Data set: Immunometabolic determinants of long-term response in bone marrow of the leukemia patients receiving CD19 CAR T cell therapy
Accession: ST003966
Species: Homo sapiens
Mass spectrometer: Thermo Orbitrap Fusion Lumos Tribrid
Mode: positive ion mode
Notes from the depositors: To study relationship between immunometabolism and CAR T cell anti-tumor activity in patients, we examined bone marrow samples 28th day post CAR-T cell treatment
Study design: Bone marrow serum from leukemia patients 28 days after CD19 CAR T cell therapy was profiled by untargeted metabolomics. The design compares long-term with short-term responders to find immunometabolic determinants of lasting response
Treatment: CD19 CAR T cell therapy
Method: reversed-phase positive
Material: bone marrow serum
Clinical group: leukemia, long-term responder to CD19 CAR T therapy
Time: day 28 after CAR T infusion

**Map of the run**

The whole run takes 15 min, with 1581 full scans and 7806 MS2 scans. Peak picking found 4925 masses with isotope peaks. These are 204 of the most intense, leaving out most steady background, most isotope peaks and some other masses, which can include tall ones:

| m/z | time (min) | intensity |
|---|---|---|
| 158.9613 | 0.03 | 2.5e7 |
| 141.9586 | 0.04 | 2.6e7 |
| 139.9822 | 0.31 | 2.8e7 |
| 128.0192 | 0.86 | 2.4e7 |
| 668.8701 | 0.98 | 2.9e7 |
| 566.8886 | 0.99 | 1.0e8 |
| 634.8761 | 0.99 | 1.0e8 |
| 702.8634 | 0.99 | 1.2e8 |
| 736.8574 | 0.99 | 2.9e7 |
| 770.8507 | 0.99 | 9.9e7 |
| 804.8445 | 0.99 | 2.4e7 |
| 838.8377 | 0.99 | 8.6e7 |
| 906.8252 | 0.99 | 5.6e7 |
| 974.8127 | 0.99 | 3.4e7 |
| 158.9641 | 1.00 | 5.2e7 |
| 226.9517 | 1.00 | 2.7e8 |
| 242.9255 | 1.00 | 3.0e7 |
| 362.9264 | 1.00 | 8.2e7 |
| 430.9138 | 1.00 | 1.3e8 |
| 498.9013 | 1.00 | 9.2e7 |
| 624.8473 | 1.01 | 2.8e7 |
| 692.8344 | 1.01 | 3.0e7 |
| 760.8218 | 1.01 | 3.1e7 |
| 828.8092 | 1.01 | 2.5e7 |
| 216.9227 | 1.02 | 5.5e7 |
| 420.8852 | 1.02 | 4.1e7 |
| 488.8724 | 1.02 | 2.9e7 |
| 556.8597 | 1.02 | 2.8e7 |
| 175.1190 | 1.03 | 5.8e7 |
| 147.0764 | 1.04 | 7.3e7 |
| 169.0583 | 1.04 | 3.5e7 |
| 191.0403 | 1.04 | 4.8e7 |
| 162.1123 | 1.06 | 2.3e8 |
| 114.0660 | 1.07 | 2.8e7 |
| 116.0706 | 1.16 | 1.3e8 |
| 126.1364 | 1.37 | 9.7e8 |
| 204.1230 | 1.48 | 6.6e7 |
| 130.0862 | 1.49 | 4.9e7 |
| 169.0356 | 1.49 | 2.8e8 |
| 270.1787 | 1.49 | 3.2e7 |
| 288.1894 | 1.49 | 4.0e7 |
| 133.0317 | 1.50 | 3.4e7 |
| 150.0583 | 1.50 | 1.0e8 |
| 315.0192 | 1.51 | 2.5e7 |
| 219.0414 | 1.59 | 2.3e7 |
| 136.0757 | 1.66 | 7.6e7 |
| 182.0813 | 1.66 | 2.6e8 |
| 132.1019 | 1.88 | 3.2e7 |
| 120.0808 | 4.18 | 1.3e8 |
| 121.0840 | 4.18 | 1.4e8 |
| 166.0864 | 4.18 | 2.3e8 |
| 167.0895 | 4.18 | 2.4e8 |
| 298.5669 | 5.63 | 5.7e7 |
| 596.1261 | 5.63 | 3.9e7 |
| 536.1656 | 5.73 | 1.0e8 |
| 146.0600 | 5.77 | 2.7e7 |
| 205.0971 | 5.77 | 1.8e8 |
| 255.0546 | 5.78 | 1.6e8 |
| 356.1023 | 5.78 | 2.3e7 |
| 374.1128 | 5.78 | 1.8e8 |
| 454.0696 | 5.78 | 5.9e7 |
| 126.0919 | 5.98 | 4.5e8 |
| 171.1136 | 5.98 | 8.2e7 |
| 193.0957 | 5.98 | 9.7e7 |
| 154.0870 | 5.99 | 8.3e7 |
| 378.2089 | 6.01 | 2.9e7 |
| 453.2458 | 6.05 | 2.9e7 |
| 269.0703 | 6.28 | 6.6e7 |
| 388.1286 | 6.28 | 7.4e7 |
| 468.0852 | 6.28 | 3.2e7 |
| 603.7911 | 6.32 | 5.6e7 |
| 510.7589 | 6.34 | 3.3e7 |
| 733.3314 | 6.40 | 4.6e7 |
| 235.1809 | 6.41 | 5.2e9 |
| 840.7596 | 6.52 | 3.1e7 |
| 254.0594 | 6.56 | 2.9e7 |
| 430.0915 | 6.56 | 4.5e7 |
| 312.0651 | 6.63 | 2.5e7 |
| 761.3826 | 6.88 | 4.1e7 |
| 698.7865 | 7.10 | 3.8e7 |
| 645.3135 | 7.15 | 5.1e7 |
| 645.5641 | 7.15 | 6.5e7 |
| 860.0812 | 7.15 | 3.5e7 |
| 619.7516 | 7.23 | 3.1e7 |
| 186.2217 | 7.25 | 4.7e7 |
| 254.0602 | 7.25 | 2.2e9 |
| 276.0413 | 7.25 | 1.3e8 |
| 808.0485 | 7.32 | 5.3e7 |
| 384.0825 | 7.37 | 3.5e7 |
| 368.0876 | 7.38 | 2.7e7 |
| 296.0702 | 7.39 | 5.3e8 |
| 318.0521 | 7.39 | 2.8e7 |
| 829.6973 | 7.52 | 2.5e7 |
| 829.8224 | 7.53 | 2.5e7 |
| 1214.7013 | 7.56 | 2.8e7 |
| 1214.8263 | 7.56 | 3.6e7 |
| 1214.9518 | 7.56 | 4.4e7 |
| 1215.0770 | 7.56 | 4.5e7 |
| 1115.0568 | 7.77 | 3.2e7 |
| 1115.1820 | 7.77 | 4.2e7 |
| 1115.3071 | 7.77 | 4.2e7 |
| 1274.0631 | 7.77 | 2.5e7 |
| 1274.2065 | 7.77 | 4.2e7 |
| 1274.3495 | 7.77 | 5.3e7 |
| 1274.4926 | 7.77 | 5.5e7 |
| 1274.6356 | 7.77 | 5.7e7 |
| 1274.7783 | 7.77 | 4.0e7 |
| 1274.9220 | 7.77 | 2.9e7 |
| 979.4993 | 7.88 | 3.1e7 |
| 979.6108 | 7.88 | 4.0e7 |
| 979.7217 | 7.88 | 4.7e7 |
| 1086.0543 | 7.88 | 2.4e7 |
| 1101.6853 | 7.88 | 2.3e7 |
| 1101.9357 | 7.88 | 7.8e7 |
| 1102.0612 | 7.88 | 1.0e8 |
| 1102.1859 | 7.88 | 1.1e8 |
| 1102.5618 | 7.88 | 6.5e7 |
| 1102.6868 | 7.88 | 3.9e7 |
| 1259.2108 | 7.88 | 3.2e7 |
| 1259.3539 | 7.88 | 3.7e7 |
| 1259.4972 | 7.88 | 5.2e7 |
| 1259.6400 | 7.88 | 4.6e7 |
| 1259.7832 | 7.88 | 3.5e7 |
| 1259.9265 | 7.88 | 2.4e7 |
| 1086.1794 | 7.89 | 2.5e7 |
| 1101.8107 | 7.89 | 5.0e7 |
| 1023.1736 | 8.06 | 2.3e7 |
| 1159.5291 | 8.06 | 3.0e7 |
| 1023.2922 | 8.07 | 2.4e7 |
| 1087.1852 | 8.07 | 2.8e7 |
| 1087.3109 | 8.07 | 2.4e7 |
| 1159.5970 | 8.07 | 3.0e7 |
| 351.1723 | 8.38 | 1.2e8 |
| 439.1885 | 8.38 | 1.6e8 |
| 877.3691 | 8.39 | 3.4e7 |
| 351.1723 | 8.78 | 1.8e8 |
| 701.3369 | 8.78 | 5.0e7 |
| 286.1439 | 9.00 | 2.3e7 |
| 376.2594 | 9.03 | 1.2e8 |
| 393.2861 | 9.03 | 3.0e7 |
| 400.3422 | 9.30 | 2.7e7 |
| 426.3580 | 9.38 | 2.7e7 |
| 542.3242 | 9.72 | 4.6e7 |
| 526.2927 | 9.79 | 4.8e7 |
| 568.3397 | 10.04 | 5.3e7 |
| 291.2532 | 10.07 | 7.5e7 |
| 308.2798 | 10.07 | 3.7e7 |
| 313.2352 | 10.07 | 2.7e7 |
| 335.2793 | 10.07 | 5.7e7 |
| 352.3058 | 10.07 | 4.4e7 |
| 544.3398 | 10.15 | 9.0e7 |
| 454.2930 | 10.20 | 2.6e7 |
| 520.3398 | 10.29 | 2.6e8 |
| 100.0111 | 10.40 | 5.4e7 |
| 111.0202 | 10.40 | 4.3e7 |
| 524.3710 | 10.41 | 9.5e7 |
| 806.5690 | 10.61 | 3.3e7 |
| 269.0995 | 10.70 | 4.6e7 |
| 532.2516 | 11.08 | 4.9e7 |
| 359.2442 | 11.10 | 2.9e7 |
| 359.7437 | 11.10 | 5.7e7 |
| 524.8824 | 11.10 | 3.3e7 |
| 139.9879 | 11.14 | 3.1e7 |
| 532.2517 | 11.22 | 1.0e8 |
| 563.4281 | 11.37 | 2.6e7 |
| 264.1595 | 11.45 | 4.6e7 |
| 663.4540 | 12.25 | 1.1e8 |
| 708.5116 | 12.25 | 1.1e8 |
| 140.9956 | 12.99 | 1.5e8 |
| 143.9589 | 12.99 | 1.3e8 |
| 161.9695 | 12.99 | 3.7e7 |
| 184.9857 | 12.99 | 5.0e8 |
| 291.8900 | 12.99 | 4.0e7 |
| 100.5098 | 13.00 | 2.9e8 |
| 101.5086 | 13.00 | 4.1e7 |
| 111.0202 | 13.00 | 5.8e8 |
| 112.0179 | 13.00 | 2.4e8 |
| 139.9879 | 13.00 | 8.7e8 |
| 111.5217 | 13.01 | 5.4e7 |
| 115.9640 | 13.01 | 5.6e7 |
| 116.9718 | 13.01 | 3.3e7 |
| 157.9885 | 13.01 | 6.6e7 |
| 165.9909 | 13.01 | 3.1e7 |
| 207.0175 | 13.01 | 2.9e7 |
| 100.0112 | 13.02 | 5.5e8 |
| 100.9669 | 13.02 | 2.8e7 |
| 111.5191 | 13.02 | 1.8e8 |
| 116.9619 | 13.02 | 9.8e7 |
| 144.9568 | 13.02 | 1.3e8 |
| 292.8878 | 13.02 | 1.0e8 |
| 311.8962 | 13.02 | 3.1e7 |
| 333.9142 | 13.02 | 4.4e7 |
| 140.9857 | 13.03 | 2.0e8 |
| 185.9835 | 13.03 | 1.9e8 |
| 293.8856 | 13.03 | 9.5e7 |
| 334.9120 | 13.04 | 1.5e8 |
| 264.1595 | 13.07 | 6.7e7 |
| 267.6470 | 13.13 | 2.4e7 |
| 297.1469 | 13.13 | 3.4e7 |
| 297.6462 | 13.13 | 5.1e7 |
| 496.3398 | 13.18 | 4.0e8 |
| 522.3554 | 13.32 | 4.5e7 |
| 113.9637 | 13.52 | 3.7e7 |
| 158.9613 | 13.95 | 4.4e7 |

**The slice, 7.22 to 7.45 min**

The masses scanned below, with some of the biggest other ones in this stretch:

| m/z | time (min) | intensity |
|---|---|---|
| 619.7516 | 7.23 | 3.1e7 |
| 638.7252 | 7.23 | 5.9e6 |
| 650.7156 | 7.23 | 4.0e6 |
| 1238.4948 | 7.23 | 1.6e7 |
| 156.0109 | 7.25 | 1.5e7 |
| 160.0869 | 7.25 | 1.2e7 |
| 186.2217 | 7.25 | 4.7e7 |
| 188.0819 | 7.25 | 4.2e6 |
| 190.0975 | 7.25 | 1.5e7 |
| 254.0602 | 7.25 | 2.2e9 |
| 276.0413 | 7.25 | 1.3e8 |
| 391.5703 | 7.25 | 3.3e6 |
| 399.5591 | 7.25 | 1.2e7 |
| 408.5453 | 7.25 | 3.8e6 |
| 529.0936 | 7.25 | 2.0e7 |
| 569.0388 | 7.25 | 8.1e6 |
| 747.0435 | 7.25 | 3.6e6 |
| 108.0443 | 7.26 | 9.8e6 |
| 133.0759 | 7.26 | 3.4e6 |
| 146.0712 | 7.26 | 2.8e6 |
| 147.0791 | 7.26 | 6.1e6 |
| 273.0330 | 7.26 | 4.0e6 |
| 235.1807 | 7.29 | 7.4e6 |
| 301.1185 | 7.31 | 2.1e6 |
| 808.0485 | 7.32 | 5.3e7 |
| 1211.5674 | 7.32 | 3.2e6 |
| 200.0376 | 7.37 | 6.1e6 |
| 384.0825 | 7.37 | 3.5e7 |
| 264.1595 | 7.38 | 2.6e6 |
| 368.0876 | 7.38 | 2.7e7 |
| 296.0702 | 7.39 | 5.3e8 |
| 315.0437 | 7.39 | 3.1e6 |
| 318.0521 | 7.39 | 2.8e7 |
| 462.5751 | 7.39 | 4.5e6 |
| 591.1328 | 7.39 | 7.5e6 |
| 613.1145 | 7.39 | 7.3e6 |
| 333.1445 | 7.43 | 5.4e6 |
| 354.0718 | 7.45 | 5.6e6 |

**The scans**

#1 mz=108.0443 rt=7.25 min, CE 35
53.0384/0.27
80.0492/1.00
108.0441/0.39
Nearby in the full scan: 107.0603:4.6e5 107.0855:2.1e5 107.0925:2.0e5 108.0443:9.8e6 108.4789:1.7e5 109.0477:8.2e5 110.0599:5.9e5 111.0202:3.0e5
The ion is C6H6NO+. Possibly formed in the source.
Peak formulas, by exact mass: 108.0441 = C6H6NO+ precursor; 80.0492 = C5H6N+ loss of CO; 53.0384 = C4H5+ loss of C2HNO

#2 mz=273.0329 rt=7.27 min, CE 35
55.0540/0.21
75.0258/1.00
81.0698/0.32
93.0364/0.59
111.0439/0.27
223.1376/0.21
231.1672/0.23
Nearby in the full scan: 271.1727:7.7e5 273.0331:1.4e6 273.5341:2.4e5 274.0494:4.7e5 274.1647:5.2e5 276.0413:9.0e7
Unassigned.

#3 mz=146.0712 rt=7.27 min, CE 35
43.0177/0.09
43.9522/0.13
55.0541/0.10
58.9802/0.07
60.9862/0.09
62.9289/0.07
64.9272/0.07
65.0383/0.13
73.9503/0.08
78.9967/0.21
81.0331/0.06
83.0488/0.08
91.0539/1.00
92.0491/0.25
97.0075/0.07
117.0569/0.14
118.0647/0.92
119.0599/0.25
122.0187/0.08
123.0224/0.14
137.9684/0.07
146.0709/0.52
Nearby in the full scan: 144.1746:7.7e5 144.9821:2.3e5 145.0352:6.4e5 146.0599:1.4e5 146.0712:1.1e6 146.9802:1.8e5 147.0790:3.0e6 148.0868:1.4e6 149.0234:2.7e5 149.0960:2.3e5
Best ion formula, uncertain: C8H8N3+.
Peak formulas, by exact mass: 146.0709 = C8H8N3+ precursor; 119.0599 = C7H7N2+ loss of HCN; 92.0491 = C6H6N+ loss of C2H2N2; 91.0539 = C7H7+ loss of CHN3; 65.0383 = C5H5+ loss of C3H3N3

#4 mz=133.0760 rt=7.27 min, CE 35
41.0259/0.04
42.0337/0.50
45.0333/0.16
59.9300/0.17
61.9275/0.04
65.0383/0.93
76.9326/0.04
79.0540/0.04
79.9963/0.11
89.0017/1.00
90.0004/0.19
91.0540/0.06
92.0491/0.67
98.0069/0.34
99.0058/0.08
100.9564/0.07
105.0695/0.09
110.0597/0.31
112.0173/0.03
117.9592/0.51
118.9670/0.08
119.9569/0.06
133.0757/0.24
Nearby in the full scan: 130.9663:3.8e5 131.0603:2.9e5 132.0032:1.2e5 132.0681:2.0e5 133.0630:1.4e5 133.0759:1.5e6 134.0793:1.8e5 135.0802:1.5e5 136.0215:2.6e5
The ion is C8H9N2+. Much of the strong signal is not assigned to this ion.

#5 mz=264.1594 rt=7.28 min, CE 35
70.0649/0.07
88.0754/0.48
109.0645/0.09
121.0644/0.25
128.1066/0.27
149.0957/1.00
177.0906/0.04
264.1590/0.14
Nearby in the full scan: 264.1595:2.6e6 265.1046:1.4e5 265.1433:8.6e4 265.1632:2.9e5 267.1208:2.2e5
The ion is C15H22NO3+.
Peak formulas, by exact mass: 264.1590 = C15H22NO3+ precursor; 149.0957 = C10H13O+ loss of C5H9NO2; 128.1066 = C7H14NO+ loss of C8H8O2; 121.0644 = C8H9O+ loss of C7H13NO2; 109.0645 = C7H9O+ loss of C8H13NO2; 88.0754 = C4H10NO+ loss of C11H12O2; 70.0649 = C4H8N+ loss of C11H14O3

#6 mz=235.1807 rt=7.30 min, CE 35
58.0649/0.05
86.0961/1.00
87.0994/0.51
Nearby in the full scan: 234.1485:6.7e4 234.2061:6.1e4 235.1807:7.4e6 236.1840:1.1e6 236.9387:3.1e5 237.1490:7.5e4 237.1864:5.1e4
Likely formula C14H22N2O ([M+H]+, ion C14H23N2O+). Likely class: Benzene and substituted derivatives.
Peak formulas, by exact mass: 86.0961 = C5H12N+ loss of C9H11NO; 58.0649 = C3H8N+ loss of C11H15NO

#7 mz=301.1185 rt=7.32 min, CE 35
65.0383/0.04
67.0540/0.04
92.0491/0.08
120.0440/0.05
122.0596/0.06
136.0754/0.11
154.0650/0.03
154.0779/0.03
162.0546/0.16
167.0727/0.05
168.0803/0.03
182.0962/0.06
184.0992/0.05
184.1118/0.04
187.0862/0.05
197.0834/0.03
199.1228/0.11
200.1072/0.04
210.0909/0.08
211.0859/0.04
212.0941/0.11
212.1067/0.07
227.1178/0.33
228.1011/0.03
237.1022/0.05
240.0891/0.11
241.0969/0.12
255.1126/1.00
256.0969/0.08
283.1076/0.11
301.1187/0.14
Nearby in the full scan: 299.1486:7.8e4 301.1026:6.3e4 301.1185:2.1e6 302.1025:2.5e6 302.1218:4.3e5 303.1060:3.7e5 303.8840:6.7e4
Likely formula C16H16N2O4 ([M+H]+, ion C16H17N2O4+).
Peak formulas, by exact mass: 301.1187 = C16H17N2O4+ precursor; 283.1076 = C16H15N2O3+ loss of H2O; 256.0969 = C15H14NO3+ loss of CH3NO; 255.1126 = C15H15N2O2+ loss of CH2O2; 241.0969 = C14H13N2O2+ loss of C2H4O2; 240.0891 = C14H12N2O2+•; 237.1022 = C15H13N2O+ loss of CH2O2 + H2O; 227.1178 = C14H15N2O+ loss of C2H2O3; 212.1067 = C14H14NO+ loss of C2H3NO3; 212.0941 = C13H12N2O+•; 211.0859 = C13H11N2O+ loss of C3H6O3; 210.0909 = C14H12NO+ loss of C2H5NO3; 199.1228 = C13H15N2+ loss of C3H2O4; 187.0862 = C11H11N2O+ loss of C5H6O3; 184.1118 = C13H14N+ loss of C3H3NO4; 182.0962 = C13H12N+ loss of C3H5NO4; 162.0546 = C9H8NO2+ loss of C7H9NO2; 136.0754 = C8H10NO+ loss of C8H7NO3; 122.0596 = C7H8NO+ loss of C9H9NO3; 120.0440 = C7H6NO+ loss of C9H11NO3; 92.0491 = C6H6N+; 67.0540 = C5H7+; 65.0383 = C5H5+

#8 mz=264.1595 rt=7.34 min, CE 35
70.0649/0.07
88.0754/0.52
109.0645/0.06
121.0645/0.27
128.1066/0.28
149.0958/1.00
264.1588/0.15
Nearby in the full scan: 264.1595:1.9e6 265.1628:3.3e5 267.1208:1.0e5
The ion is C15H22NO3+.
Peak formulas, by exact mass: 264.1588 = C15H22NO3+ precursor; 149.0958 = C10H13O+ loss of C5H9NO2; 128.1066 = C7H14NO+ loss of C8H8O2; 121.0645 = C8H9O+ loss of C7H13NO2; 109.0645 = C7H9O+ loss of C8H13NO2; 88.0754 = C4H10NO+ loss of C11H12O2; 70.0649 = C4H8N+ loss of C11H14O3

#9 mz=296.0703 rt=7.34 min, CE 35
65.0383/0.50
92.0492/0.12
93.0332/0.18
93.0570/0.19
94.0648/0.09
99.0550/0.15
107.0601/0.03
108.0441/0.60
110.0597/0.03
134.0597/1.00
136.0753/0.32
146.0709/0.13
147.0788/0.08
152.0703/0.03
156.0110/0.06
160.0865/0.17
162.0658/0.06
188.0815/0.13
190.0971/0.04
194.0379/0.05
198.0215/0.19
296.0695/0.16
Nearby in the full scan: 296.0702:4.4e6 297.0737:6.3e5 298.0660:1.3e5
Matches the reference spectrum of Acetyl-sulfamethoxazole. Formula C12H13N3O4S, ion [M+H]+, structure CC(=O)Nc1ccc(S(=O)(=O)Nc2cc(C)on2)cc1.
Peak formulas, by exact mass: 296.0695 = C12H14N3O4S+ precursor; 198.0215 = C8H8NO3S+ loss of C4H6N2O; 194.0379 = C8H8N3OS+ loss of C4H6O3; 190.0971 = C10H12N3O+ loss of C2H2O3S; 188.0815 = C10H10N3O+ loss of C2H4O3S; 162.0658 = C8H8N3O+ loss of C4H6O3S; 160.0865 = C9H10N3+ loss of C3H4O4S; 156.0110 = C6H6NO2S+ loss of C6H8N2O2; 152.0703 = C8H10NO2+ loss of C4H4N2O2S; 146.0709 = C8H8N3+ loss of C4H6O4S; 136.0753 = C8H10NO+ loss of C4H4N2O3S; 134.0597 = C8H8NO+ loss of C4H6N2O3S; 110.0597 = C6H8NO+ loss of C6H6N2O3S; 108.0441 = C6H6NO+ loss of C6H8N2O3S; 107.0601 = C6H7N2+ loss of C6H7NO4S; 99.0550 = C4H7N2O+ loss of C8H7NO3S; 94.0648 = C6H8N+; 93.0570 = C6H7N+•; 93.0332 = C6H5O+; 92.0492 = C6H6N+; 65.0383 = C5H5+

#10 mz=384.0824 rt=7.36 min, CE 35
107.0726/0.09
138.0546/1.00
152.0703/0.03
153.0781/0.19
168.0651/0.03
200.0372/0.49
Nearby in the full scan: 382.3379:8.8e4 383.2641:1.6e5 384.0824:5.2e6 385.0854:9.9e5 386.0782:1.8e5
Pantoprazole, C16H15F2N3O4S, [M+H]+, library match (level 2). SMILES COc1ccnc(CS(=O)c2nc3ccc(OC(F)F)cc3[nH]2)c1OC.
Peak formulas, by exact mass: 153.0781 = C8H11NO2+•; 152.0703 = C8H10NO2+; 138.0546 = C7H8NO2+

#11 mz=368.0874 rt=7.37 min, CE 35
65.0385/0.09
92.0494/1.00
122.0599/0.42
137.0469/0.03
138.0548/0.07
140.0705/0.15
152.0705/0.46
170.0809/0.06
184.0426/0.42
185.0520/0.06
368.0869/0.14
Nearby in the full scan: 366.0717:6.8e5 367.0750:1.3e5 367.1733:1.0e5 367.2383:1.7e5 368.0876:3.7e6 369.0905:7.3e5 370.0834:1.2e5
Level 2: Pantoprazole sulfide | C16H15F2N3O3S | [M+H]+ | COc1ccnc(CSc2nc3cc(OC(F)F)ccc3[nH]2)c1OC.
Peak formulas, by exact mass: 368.0869 = C16H16F2N3O3S+ precursor; 185.0520 = C8H7F2N2O+ loss of C8H9NO2S; 65.0385 = C5H5+

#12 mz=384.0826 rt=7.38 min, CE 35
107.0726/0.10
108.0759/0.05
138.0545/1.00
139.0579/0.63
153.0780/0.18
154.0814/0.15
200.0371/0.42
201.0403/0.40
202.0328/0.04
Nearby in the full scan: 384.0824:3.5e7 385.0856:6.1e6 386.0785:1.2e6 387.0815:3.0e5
[M+H]+, C16H15F2N3O4S, COc1ccnc(CS(=O)c2nc3ccc(OC(F)F)cc3[nH]2)c1OC, Pantoprazole [level 2] Isomers are not excluded.
Peak formulas, by exact mass: 202.0328 = C8H9FNO2S+ loss of C8H7FN2O2; 201.0403 = C9H9F2NS+•; 200.0371 = C8H10NO3S+ loss of C8H6F2N2O; 153.0780 = C8H11NO2+•; 138.0545 = C7H8NO2+

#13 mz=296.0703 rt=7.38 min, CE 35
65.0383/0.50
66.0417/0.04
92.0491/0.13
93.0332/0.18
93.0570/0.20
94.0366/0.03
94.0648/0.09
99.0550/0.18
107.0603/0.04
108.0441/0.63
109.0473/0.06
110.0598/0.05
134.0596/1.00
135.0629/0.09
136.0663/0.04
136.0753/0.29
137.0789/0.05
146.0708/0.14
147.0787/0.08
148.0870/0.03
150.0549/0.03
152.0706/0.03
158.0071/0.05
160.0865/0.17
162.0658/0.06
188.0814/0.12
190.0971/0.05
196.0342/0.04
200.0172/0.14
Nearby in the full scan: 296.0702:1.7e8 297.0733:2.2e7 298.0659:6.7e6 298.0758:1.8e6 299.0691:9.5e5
Putatively Acetyl-sulfamethoxazole (C12H13N3O4S, [M+H]+): O=C(C)Nc1ccc(S(=O)(=O)Nc2cc(C)on2)cc1 Stereochemistry is not determined.
Peak formulas, by exact mass: 188.0814 = C10H10N3O+ loss of C2H4O3S; 162.0658 = C8H8N3O+ loss of C4H6O3S; 160.0865 = C9H10N3+ loss of C3H4O4S; 148.0870 = C8H10N3+ loss of C4H4O4S; 146.0708 = C8H8N3+ loss of C4H6O4S; 136.0753 = C8H10NO+ loss of C4H4N2O3S; 134.0596 = C8H8NO+ loss of C4H6N2O3S; 108.0441 = C6H6NO+ loss of C6H8N2O3S; 107.0603 = C6H7N2+ loss of C6H7NO4S; 99.0550 = C4H7N2O+ loss of C8H7NO3S; 94.0648 = C6H8N+; 93.0570 = C6H7N+•; 93.0332 = C6H5O+; 92.0491 = C6H6N+; 65.0383 = C5H5+

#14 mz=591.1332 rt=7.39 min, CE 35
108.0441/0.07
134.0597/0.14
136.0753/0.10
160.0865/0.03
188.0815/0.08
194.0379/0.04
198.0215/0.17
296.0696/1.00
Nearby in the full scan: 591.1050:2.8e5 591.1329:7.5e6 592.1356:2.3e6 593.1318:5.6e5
Appears at about the same time as scan 9, and together they fit one molecule, C12H13N3O4S, as [M+H]+ there and [2M+H]+ here. [2M+H]+ of C12H13N3O4S: Acetyl-sulfamethoxazole, CC(=O)Nc1ccc(S(=O)(=O)Nc2cc(C)on2)cc1. This ion alone may not settle the call.
Peak formulas, by exact mass: 198.0215 = C8H8NO3S+; 188.0815 = C10H10N3O+; 136.0753 = C8H10NO+; 134.0597 = C8H8NO+; 108.0441 = C6H6NO+

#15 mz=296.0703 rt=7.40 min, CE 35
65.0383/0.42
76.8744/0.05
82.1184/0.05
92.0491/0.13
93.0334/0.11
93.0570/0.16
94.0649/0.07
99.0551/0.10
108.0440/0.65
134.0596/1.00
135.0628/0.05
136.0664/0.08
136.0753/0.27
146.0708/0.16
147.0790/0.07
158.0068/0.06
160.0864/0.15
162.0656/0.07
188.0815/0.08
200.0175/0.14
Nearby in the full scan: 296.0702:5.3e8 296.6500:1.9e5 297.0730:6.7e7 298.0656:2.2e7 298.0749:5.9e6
[M+H]+ of Acetyl-sulfamethoxazole (C12H13N3O4S); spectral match. CC(=O)Nc1ccc(S(=O)(=O)Nc2cc(C)on2)cc1.
Peak formulas, by exact mass: 188.0815 = C10H10N3O+ loss of C2H4O3S; 162.0656 = C8H8N3O+ loss of C4H6O3S; 160.0864 = C9H10N3+ loss of C3H4O4S; 146.0708 = C8H8N3+ loss of C4H6O4S; 136.0753 = C8H10NO+ loss of C4H4N2O3S; 134.0596 = C8H8NO+ loss of C4H6N2O3S; 108.0440 = C6H6NO+ loss of C6H8N2O3S; 99.0551 = C4H7N2O+ loss of C8H7NO3S; 94.0649 = C6H8N+; 93.0570 = C6H7N+•; 93.0334 = C6H5O+; 92.0491 = C6H6N+; 65.0383 = C5H5+

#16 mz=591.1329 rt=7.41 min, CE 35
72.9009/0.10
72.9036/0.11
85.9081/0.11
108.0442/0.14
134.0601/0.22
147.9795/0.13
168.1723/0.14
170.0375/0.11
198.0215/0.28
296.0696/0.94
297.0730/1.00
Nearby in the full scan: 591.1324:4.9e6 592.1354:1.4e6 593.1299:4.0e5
Elutes with scan 9, and together they fit one molecule, C12H13N3O4S, as [M+H]+ there and [2M+H]+ here. [2M+H]+ of C12H13N3O4S: Acetyl-sulfamethoxazole, CC(=O)Nc1ccc(S(=O)(=O)Nc2cc(C)on2)cc1. This ion alone may not settle the call.
Peak formulas, by exact mass: 198.0215 = C8H8NO3S+; 170.0375 = C6H8N3OS+; 134.0601 = C8H8NO+; 108.0442 = C6H6NO+

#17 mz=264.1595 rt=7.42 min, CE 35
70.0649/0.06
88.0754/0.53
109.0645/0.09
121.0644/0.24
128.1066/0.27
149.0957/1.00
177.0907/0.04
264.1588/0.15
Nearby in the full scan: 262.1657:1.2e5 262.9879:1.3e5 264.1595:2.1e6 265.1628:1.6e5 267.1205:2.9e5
Likely formula C15H21NO3 ([M+H]+, ion C15H22NO3+).
Ranked candidates for C15H21NO3 [M+H]+: 1-(4-methoxyphenyl)-2-methyl-2-morpholin-4-ylpropan-1-one, COc1ccc(C(=O)C(C)(C)N2CCOCC2)cc1: 49%; 1-(3-methoxyphenyl)-2-methyl-2-morpholin-4-ylpropan-1-one, COc1cccc(C(=O)C(C)(C)N2CCOCC2)c1: 26%; other: 25%
Peak formulas, by exact mass: 264.1588 = C15H22NO3+ precursor; 149.0957 = C10H13O+ loss of C5H9NO2; 128.1066 = C7H14NO+ loss of C8H8O2; 121.0644 = C8H9O+ loss of C7H13NO2; 109.0645 = C7H9O+ loss of C8H13NO2; 88.0754 = C4H10NO+ loss of C11H12O2; 70.0649 = C4H8N+ loss of C11H14O3

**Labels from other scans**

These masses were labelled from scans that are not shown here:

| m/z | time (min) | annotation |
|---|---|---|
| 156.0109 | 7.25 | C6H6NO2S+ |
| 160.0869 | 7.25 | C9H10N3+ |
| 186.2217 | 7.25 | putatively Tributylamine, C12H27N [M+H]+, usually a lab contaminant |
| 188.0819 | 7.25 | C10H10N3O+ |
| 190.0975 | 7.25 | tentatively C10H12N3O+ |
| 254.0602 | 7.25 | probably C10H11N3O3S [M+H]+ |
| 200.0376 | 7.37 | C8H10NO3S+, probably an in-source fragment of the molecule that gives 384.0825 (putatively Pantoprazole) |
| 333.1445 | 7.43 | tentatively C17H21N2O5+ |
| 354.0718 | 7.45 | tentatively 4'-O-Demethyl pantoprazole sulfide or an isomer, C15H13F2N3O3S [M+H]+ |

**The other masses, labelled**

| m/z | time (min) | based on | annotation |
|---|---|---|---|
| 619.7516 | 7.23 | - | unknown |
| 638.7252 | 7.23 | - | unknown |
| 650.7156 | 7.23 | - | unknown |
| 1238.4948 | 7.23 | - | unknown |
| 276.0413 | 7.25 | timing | probably [M+Na]+ of the molecule that gives 254.0602 (C10H11N3O3S) |
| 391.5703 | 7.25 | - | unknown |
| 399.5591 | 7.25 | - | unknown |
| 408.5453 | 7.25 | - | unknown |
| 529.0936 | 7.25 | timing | probably [2M+Na]+ of the molecule that gives 254.0602 (C10H11N3O3S) |
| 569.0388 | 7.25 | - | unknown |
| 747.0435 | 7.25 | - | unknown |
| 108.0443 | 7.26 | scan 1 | C6H6NO+ |
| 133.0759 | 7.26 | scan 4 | probably C8H9N2+ (the spectrum may be mixed) |
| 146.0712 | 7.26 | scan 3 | tentatively C8H8N3+ |
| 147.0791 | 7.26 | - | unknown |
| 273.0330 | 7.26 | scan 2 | unknown |
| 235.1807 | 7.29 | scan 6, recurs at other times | probably C14H22N2O [M+H]+ (perhaps background, or a peak's tail) |
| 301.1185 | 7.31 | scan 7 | probably C16H16N2O4 [M+H]+ |
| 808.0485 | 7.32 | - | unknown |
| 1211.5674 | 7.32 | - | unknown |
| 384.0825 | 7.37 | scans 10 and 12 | putatively Pantoprazole, C16H15F2N3O4S [M+H]+ |
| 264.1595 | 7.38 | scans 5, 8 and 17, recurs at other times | probably C15H21NO3 [M+H]+ (perhaps background, or a peak's tail) |
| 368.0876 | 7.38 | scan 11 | putatively Pantoprazole sulfide, C16H15F2N3O3S [M+H]+ |
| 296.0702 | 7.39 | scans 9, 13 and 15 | putatively Acetyl-sulfamethoxazole, C12H13N3O4S [M+H]+ |
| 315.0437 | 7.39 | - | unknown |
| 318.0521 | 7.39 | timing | probably [M+Na]+ of the molecule that gives 296.0702 (putatively Acetyl-sulfamethoxazole) |
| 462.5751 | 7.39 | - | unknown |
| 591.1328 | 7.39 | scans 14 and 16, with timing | probably [2M+H]+ of the molecule that gives 296.0702 (putatively Acetyl-sulfamethoxazole) |
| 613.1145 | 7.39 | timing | probably [2M+Na]+ of the molecule that gives 296.0702 (putatively Acetyl-sulfamethoxazole) |

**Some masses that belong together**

- At 7.25 min, 3 masses probably come from one molecule, C10H11N3O3S: 254.0602 [M+H]+, 276.0413 [M+Na]+ and 529.0936 [2M+Na]+.
- At 7.37 min, 2 masses probably come from one molecule, putatively Pantoprazole (C16H15F2N3O4S): 384.0825 [M+H]+ and 200.0376 fragment.
- At 7.39 min, 4 masses probably come from one molecule, putatively Acetyl-sulfamethoxazole (C12H13N3O4S): 296.0702 [M+H]+, 318.0521 [M+Na]+, 591.1328 [2M+H]+ and 613.1145 [2M+Na]+.